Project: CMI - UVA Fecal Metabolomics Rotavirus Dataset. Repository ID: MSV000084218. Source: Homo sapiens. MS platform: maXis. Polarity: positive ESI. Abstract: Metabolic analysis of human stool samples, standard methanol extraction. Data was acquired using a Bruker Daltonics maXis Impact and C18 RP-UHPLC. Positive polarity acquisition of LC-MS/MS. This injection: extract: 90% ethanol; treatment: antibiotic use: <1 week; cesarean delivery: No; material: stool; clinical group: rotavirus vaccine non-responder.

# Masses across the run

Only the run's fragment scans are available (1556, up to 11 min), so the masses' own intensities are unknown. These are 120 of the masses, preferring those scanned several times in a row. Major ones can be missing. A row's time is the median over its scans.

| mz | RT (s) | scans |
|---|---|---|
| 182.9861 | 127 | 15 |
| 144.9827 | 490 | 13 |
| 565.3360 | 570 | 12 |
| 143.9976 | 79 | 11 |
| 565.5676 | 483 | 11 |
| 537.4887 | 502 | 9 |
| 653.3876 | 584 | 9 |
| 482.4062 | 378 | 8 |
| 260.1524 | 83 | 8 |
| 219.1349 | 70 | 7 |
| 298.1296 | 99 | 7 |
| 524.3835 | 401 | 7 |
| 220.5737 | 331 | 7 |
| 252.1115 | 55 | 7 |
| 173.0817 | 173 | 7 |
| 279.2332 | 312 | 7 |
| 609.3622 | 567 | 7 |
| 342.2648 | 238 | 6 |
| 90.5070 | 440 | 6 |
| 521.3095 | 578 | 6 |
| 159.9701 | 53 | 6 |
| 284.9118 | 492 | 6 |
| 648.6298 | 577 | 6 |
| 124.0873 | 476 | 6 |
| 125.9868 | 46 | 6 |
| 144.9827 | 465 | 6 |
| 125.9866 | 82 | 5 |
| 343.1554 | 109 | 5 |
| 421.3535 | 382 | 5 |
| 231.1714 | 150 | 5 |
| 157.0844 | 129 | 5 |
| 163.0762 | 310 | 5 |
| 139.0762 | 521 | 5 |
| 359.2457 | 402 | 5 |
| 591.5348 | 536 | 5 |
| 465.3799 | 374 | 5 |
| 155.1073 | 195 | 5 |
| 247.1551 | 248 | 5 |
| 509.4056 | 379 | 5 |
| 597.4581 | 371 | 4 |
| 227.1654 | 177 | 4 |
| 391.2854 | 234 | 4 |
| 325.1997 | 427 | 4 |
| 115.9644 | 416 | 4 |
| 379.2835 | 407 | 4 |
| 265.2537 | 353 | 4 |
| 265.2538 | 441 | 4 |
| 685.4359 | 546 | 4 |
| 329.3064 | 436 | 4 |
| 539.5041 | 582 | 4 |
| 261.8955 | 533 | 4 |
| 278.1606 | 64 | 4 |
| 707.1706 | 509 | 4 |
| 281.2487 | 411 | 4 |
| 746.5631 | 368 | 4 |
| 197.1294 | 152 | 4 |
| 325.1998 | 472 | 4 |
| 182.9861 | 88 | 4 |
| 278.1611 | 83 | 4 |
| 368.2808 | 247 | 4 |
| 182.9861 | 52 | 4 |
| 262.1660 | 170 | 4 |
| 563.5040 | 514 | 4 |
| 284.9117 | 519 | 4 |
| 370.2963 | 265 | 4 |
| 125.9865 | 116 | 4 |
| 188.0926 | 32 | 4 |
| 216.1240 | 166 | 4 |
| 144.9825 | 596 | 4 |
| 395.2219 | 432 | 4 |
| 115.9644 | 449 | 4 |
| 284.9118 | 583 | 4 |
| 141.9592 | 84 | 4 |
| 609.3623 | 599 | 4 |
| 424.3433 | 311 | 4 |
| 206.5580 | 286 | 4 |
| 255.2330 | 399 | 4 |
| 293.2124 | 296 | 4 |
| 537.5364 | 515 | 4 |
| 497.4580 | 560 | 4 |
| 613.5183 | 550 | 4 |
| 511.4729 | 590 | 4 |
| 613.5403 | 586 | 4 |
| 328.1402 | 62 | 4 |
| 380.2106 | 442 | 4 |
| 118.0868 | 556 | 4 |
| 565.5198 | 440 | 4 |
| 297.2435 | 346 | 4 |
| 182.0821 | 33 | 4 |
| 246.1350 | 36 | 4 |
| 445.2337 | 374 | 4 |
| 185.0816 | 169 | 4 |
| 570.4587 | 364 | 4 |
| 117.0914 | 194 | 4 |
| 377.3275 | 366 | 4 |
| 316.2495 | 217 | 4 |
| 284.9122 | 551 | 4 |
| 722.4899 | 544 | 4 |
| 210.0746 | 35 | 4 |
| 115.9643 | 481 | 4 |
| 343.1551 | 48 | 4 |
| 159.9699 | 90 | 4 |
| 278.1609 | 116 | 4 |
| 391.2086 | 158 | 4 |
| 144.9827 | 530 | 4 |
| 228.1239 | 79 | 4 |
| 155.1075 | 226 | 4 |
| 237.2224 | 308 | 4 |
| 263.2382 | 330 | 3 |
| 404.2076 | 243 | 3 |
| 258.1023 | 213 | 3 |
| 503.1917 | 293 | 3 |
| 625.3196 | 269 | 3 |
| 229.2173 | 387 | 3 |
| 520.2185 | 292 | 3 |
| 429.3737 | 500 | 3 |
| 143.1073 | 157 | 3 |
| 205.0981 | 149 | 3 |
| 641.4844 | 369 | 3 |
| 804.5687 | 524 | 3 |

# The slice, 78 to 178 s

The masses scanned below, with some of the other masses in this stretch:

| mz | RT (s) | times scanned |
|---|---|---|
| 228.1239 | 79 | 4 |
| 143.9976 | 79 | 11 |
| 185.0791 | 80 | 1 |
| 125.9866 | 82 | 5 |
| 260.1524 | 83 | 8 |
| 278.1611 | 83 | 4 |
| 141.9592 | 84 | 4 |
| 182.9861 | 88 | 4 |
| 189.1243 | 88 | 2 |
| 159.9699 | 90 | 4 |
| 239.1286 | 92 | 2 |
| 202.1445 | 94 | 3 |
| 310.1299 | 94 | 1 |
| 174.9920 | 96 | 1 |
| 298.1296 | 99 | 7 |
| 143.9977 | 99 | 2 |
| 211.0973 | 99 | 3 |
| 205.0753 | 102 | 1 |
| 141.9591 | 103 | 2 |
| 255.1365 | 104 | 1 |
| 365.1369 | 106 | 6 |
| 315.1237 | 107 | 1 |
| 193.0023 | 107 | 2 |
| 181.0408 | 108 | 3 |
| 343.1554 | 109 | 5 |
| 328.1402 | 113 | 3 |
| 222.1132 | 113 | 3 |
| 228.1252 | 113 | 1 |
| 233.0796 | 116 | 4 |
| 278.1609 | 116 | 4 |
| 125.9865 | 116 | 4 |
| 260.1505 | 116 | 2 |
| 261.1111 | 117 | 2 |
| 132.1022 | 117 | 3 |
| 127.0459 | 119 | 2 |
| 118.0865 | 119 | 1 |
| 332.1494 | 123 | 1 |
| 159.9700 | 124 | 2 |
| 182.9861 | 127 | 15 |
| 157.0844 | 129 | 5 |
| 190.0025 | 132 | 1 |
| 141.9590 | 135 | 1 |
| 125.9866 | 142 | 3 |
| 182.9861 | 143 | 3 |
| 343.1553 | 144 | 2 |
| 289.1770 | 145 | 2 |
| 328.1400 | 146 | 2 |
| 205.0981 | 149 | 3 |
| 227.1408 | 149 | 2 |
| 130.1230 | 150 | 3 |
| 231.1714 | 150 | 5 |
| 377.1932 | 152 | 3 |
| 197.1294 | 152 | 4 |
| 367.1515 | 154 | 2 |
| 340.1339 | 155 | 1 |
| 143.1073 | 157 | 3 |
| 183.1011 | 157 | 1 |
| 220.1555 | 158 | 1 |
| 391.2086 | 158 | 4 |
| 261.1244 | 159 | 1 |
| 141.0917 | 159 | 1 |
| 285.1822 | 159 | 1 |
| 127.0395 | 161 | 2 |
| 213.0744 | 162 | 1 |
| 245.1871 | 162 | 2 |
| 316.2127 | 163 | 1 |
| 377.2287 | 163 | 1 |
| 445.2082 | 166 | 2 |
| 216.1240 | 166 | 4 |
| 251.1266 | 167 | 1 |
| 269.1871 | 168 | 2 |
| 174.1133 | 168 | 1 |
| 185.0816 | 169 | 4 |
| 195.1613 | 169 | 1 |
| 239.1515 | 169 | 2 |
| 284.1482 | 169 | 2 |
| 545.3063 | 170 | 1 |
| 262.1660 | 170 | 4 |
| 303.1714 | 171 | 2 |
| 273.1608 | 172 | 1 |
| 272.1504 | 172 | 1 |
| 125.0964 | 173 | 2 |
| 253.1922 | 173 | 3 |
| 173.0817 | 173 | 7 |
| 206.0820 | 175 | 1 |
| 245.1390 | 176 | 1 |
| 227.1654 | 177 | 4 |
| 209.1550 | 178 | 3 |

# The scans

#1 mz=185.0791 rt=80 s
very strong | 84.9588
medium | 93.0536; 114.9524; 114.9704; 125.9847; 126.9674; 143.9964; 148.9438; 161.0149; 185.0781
Tentative composition C7H14NaO4+. This spectrum alone may not be enough to confirm it. Some main peaks are unassigned, so the spectrum may be mixed.

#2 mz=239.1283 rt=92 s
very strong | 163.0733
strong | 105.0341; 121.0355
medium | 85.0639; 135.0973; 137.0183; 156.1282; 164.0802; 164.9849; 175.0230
Tentative composition C13H19O4+. Some main peaks are unassigned, so the spectrum may be mixed.

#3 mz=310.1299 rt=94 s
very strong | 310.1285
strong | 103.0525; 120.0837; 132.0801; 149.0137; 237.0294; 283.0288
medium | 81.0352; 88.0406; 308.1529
Tentative composition C15H20NO6+. This scan alone may not settle the call. Some main peaks are unassigned, so the spectrum may be mixed.

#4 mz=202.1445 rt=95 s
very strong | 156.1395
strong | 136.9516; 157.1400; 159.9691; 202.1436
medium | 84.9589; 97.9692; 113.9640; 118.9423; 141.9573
Tentative composition C10H20NO3+. Some main peaks are unassigned, so the spectrum may be mixed.

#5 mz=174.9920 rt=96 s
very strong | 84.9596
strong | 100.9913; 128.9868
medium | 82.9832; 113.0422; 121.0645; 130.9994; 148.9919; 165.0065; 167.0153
Mass differences fit CH2O2 to 128.9868, C2H2O3 to 100.9913. Formula: undetermined. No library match.

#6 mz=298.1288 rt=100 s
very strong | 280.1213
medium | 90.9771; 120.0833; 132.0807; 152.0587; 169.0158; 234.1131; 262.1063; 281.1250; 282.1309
The ion is C14H20NO6+. This scan alone may not settle the call.

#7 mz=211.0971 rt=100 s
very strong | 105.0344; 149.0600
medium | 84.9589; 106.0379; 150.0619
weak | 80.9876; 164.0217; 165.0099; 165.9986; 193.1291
[M+H]+ of C11H14O4, probably 2-(2-Hydroxyethoxy)ethyl benzoate, O=C(OCCOCCO)c1ccccc1. Confidence 0.76. Likely class: Benzene and substituted derivatives. This scan alone may not settle the call.
Fragment ions:
  149.0600: C9H9O2+ (*CCOC(=O)c1ccccc1)
  105.0344: C7H5O+ benzoyl
Ranked candidates for C11H14O4 [M+H]+:
  76% 2-(2-Hydroxyethoxy)ethyl benzoate, O=C(OCCOCCO)c1ccccc1
  24% something else

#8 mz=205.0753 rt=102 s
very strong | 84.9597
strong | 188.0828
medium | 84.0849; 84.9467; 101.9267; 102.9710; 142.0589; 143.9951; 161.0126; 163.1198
Formula: undetermined. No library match.

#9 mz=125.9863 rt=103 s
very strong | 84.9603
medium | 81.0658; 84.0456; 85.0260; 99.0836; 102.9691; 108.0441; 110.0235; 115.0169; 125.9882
Reads as calcium adduct ion (CaC3H4NO2+). Confidence 0.65.

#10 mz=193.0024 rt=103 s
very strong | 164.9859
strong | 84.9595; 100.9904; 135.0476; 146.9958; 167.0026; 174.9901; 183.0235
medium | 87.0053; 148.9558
Mass differences fit CH2O2 to 146.9958. Formula: undetermined. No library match.

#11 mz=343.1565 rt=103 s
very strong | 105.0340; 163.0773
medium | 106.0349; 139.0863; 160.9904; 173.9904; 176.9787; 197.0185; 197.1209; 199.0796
The ion is C20H23O5+. This scan alone may not settle the call. Some main peaks are unassigned, so the spectrum may be mixed.

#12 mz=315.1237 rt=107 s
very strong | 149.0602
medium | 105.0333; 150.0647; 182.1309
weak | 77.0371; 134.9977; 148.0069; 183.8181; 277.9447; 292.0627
[M+H]+ of C18H18O5; a weak lead is Diethylene glycol dibenzoate, O=C(OCCOCCOC(=O)c1ccccc1)c1ccccc1 or something close to it. This scan alone may not settle the call. Confidence 0.54.
Fragment ions:
  149.0602: C9H9O2+ (loss of C9H10O3)
  105.0333: C7H5O+
Ranked candidates for C18H18O5 [M+H]+:
  39% Diethylene glycol dibenzoate, O=C(OCCOCCOC(=O)c1ccccc1)c1ccccc1
  61% something else

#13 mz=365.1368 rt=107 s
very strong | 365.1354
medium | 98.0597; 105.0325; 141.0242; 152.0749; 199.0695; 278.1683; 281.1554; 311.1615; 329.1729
Tentative composition C20H22NaO5+. This scan alone may not settle the call.

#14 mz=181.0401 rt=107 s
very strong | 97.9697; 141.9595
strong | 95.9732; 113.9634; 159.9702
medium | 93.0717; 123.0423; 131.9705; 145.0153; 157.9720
Likely inorganic or metal-containing ion. Confidence 0.80.

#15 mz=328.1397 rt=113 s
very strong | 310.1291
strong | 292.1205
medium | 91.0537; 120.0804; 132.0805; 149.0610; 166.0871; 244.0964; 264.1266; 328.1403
Likely formula C15H21NO7 ([M+H]+, ion C15H22NO7+). Confidence 0.81.
Fragment ions:
  328.1403: C15H22NO7+ precursor
  310.1291: C15H20NO6+ (loss of H2O)
  244.0964: C14H14NO3+
  166.0871: C9H12NO2+ (loss of C6H10O5)
  132.0805: C9H10N+ (loss of C6H12O7)
  120.0804: C8H10N+
  91.0537: C7H7+
Ranked candidates for C15H21NO7 [M+H]+:
  20% O=CC(NC(Cc1ccccc1)C(=O)O)C(O)C(O)C(O)CO
  80% something else

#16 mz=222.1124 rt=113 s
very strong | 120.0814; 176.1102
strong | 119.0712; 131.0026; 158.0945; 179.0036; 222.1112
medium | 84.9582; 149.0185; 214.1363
The ion is C12H16NO3+. This scan alone may not settle the call. Some main peaks are unassigned, so the spectrum may be mixed.

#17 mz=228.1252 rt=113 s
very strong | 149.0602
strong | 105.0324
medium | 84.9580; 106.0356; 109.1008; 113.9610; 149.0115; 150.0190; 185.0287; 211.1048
Fragments with one fitting formula: 109.1008 C8H13+. Formula: undetermined. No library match.

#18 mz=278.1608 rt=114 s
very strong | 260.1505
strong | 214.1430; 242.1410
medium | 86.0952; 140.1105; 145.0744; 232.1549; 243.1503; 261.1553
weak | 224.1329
The ion is C12H24NO6+. This scan alone may not settle the call. Confidence 0.92.
Fragment ions:
  260.1505: C12H22NO5+ (loss of H2O)
  232.1549: C11H22NO4+ (loss of CH2O2)

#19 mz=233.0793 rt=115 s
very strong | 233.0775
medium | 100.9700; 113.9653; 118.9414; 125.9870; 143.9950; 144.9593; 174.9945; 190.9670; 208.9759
Tentative composition C11H14NaO4+. This scan alone may not settle the call.

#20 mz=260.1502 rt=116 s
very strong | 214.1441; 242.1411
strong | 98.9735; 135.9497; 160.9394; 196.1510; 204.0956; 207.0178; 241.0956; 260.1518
Tentative composition C12H22NO5+. Some main peaks are unassigned, so the spectrum may be mixed.

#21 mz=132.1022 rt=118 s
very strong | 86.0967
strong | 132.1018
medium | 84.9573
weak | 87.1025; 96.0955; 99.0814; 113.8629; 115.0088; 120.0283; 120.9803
[M+H]+ of C6H13NO2; a weak lead is Leucine, CC(C)CC(N)C(=O)O or something close to it. Confidence 0.57. Likely class: Carboxylic acids and derivatives. This scan alone may not settle the call.
Fragment ions:
  132.1018: C6H14NO2+ precursor
  86.0967: C5H12N+ (loss of CH2O2)

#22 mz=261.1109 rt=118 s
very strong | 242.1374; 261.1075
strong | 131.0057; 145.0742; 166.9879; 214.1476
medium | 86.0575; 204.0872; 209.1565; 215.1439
Formula: undetermined. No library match.

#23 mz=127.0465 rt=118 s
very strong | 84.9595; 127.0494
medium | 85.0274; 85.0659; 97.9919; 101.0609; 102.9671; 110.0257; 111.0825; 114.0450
Formula: undetermined. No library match.

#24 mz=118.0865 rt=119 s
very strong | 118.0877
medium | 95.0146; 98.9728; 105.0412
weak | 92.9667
Tentative composition C5H12NO2+.

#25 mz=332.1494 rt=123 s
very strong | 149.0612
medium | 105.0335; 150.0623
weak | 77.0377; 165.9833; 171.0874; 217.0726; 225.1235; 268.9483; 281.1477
Tentative composition C18H22NO5+. This scan alone may not settle the call.

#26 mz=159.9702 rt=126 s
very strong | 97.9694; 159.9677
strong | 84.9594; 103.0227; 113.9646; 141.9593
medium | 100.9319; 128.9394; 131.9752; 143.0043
Mass differences fit H2O to 141.9593, CO to 131.9752, CH2O2 to 113.9646. Formula: undetermined. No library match.

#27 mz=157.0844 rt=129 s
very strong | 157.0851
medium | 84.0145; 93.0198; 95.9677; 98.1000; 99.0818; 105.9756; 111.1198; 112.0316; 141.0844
Formula: undetermined. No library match.

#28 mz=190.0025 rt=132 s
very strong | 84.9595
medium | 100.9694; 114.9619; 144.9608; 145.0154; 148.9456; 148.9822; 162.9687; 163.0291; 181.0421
Likely inorganic or metal-containing ion. Confidence 0.65.

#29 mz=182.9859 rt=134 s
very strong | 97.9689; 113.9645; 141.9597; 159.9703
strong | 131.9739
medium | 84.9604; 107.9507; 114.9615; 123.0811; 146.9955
Likely inorganic or metal-containing ion. This scan alone may not settle the call. Confidence 0.78.

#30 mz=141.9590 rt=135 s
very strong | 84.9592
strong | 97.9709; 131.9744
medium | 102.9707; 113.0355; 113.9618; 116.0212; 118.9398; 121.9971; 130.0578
Likely inorganic or metal-containing ion. Confidence 0.80.

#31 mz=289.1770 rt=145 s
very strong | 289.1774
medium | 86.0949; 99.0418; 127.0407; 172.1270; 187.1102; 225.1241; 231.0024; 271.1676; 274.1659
The ion is C13H25N2O5+. This scan alone may not settle the call.

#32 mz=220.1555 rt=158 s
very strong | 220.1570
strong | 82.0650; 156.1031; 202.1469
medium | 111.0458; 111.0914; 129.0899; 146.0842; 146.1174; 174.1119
Fragments with one fitting formula: 146.1174 C7H16NO2+, 111.0914 C6H11N2+. Formula: undetermined. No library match.

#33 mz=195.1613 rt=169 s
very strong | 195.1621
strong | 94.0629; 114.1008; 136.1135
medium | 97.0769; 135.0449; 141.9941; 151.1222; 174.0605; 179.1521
The ion is C10H19N4+. This scan alone may not settle the call. Some main peaks are unassigned, so the spectrum may be mixed.

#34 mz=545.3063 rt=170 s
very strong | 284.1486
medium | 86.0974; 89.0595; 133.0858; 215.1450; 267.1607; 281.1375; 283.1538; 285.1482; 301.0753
Fragments with one fitting formula: 133.0858 C6H13O3+, 89.0595 C4H9O2+. Formula: undetermined. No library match.

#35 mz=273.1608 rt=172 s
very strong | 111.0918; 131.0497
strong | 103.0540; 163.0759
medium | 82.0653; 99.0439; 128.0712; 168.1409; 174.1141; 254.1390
Likely formula C16H20N2O2 ([M+H]+, ion C16H21N2O2+). Confidence 0.78.
Fragment ions:
  163.0759: C10H11O2+ (loss of C6H10N2)
  131.0497: C9H7O+ (loss of C7H14N2O)
  128.0712: C6H10NO2+ (loss of C10H11N)
  111.0918: C6H11N2+ (loss of C10H10O2)
  103.0540: C8H7+ (loss of C8H14N2O2)
  99.0439: C5H7O2+ (loss of C11H14N2)
  82.0653: C5H8N+ (loss of C11H13NO2)

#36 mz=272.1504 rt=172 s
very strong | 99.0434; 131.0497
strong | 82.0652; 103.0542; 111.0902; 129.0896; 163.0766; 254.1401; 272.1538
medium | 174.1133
Tentative composition C13H22NO5+.

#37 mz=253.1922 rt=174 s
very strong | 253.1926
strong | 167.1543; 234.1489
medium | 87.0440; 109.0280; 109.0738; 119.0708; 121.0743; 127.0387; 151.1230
Tentative composition C14H25N2O2+. This scan alone may not settle the call.

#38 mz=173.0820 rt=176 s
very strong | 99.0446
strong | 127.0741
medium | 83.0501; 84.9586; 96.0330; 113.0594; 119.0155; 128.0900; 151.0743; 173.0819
Likely formula C8H12O4 ([M+H]+, ion C8H13O4+). This scan alone may not settle the call. Confidence 0.85.
Fragment ions:
  173.0819: C8H13O4+ precursor
  113.0594: C6H9O2+ (loss of C2H4O2)
  99.0446: C5H7O2+ (loss of C3H6O2)
  83.0501: C5H7O+ (loss of C3H6O3)

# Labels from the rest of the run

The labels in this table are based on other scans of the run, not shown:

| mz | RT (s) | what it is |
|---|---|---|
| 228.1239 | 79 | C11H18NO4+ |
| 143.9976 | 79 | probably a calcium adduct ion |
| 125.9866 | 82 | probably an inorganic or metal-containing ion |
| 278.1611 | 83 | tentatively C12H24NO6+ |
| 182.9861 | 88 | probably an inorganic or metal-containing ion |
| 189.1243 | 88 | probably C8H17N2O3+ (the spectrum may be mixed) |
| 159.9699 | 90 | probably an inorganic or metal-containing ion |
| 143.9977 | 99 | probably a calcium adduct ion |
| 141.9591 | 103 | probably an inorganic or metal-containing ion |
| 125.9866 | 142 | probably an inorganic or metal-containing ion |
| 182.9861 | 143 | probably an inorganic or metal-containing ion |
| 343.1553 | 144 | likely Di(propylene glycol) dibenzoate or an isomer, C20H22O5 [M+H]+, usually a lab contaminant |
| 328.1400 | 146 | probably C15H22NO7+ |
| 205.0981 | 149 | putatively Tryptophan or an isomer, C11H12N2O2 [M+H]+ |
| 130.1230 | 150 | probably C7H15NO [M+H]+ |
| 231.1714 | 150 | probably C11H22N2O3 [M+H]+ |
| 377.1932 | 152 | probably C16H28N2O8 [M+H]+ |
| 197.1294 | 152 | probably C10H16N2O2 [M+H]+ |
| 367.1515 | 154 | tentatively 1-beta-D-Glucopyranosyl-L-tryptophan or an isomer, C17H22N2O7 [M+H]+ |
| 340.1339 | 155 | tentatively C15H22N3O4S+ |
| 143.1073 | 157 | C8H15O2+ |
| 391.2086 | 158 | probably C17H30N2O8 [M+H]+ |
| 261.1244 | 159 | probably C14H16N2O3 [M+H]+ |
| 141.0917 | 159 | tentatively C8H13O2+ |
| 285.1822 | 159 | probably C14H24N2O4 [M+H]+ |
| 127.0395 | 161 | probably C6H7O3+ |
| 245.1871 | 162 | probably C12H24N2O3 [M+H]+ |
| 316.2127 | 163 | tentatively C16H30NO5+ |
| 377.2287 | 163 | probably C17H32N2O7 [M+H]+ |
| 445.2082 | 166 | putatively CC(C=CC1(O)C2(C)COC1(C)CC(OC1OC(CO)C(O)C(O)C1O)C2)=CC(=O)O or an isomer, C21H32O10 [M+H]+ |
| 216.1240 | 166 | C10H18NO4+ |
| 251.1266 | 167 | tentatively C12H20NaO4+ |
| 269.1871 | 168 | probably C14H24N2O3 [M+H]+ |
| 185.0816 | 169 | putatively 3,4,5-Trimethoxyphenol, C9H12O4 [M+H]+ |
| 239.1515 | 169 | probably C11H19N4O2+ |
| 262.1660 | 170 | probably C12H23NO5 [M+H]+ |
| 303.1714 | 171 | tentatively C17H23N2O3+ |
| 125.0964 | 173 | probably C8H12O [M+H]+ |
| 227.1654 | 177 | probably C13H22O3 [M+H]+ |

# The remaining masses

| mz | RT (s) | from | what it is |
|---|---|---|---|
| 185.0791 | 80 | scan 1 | tentatively C7H14NaO4+ (the spectrum may be mixed) |
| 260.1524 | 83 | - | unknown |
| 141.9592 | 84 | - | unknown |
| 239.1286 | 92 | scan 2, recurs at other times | tentatively C13H19O4+ (the spectrum may be mixed) (perhaps background, or a peak's tail) |
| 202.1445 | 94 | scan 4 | tentatively C10H20NO3+ (the spectrum may be mixed) |
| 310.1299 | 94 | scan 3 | tentatively C15H20NO6+ (the spectrum may be mixed) |
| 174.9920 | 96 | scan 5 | unknown |
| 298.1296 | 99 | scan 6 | probably C14H20NO6+ |
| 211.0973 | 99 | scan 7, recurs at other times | likely 2-(2-Hydroxyethoxy)ethyl benzoate, C11H14O4 [M+H]+, usually a lab contaminant (perhaps background, or a peak's tail) |
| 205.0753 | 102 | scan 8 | unknown |
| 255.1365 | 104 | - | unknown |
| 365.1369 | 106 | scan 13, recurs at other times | tentatively C20H22NaO5+ (perhaps background, or a peak's tail) |
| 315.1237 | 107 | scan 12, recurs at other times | tentatively Diethylene glycol dibenzoate or an isomer, C18H18O5 [M+H]+, usually a lab contaminant (perhaps background, or a peak's tail) |
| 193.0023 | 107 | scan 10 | unknown |
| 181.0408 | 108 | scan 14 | probably an inorganic or metal-containing ion |
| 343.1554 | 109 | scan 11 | probably C20H23O5+ (the spectrum may be mixed) |
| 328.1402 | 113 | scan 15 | probably C15H21NO7 [M+H]+ |
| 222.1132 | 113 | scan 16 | probably C12H16NO3+ (the spectrum may be mixed) |
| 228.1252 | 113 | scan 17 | unknown |
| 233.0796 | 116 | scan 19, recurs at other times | tentatively C11H14NaO4+ (perhaps background, or a peak's tail) |
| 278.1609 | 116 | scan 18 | probably C12H24NO6+ |
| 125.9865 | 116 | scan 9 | probably a calcium adduct ion |
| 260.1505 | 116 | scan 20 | tentatively C12H22NO5+ (the spectrum may be mixed) |
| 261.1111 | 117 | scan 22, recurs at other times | unknown (perhaps background, or a peak's tail) |
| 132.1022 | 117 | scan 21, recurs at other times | tentatively Leucine or an isomer, C6H13NO2 [M+H]+ (perhaps background, or a peak's tail) |
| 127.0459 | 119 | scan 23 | unknown |
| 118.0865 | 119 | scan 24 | tentatively C5H12NO2+ |
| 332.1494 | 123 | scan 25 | tentatively C18H22NO5+ |
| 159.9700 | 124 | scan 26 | unknown |
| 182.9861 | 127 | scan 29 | probably an inorganic or metal-containing ion |
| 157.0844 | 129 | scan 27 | unknown |
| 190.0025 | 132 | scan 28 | probably an inorganic or metal-containing ion |
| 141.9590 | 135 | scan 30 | probably an inorganic or metal-containing ion |
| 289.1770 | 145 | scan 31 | probably C13H25N2O5+ |
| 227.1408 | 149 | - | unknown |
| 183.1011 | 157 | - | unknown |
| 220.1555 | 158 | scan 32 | unknown |
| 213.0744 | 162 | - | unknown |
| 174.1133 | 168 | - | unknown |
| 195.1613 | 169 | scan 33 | probably C10H19N4+ (the spectrum may be mixed) |
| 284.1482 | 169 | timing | probably [M+Na]+ of the molecule that gives 262.1660 (C12H23NO5) |
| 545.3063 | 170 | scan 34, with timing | probably [2M+Na]+ of the molecule that gives 262.1660 (C12H23NO5) |
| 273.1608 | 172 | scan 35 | probably C16H20N2O2 [M+H]+ |
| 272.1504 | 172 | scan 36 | tentatively C13H22NO5+ |
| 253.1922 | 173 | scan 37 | tentatively C14H25N2O2+ |
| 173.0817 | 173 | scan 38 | probably C8H12O4 [M+H]+ |
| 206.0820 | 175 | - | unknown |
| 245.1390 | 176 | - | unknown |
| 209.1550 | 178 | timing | probably [M+H-H2O]+ of the molecule that gives 227.1654 (C13H22O3) |

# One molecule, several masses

- At 170 s, 3 masses probably come from one molecule, C12H23NO5: 262.1660 [M+H]+, 284.1482 [M+Na]+ and 545.3063 [2M+Na]+.
- At 177 s, 2 masses probably come from one molecule, C13H22O3: 227.1654 [M+H]+ and 209.1550 [M+H-H2O]+.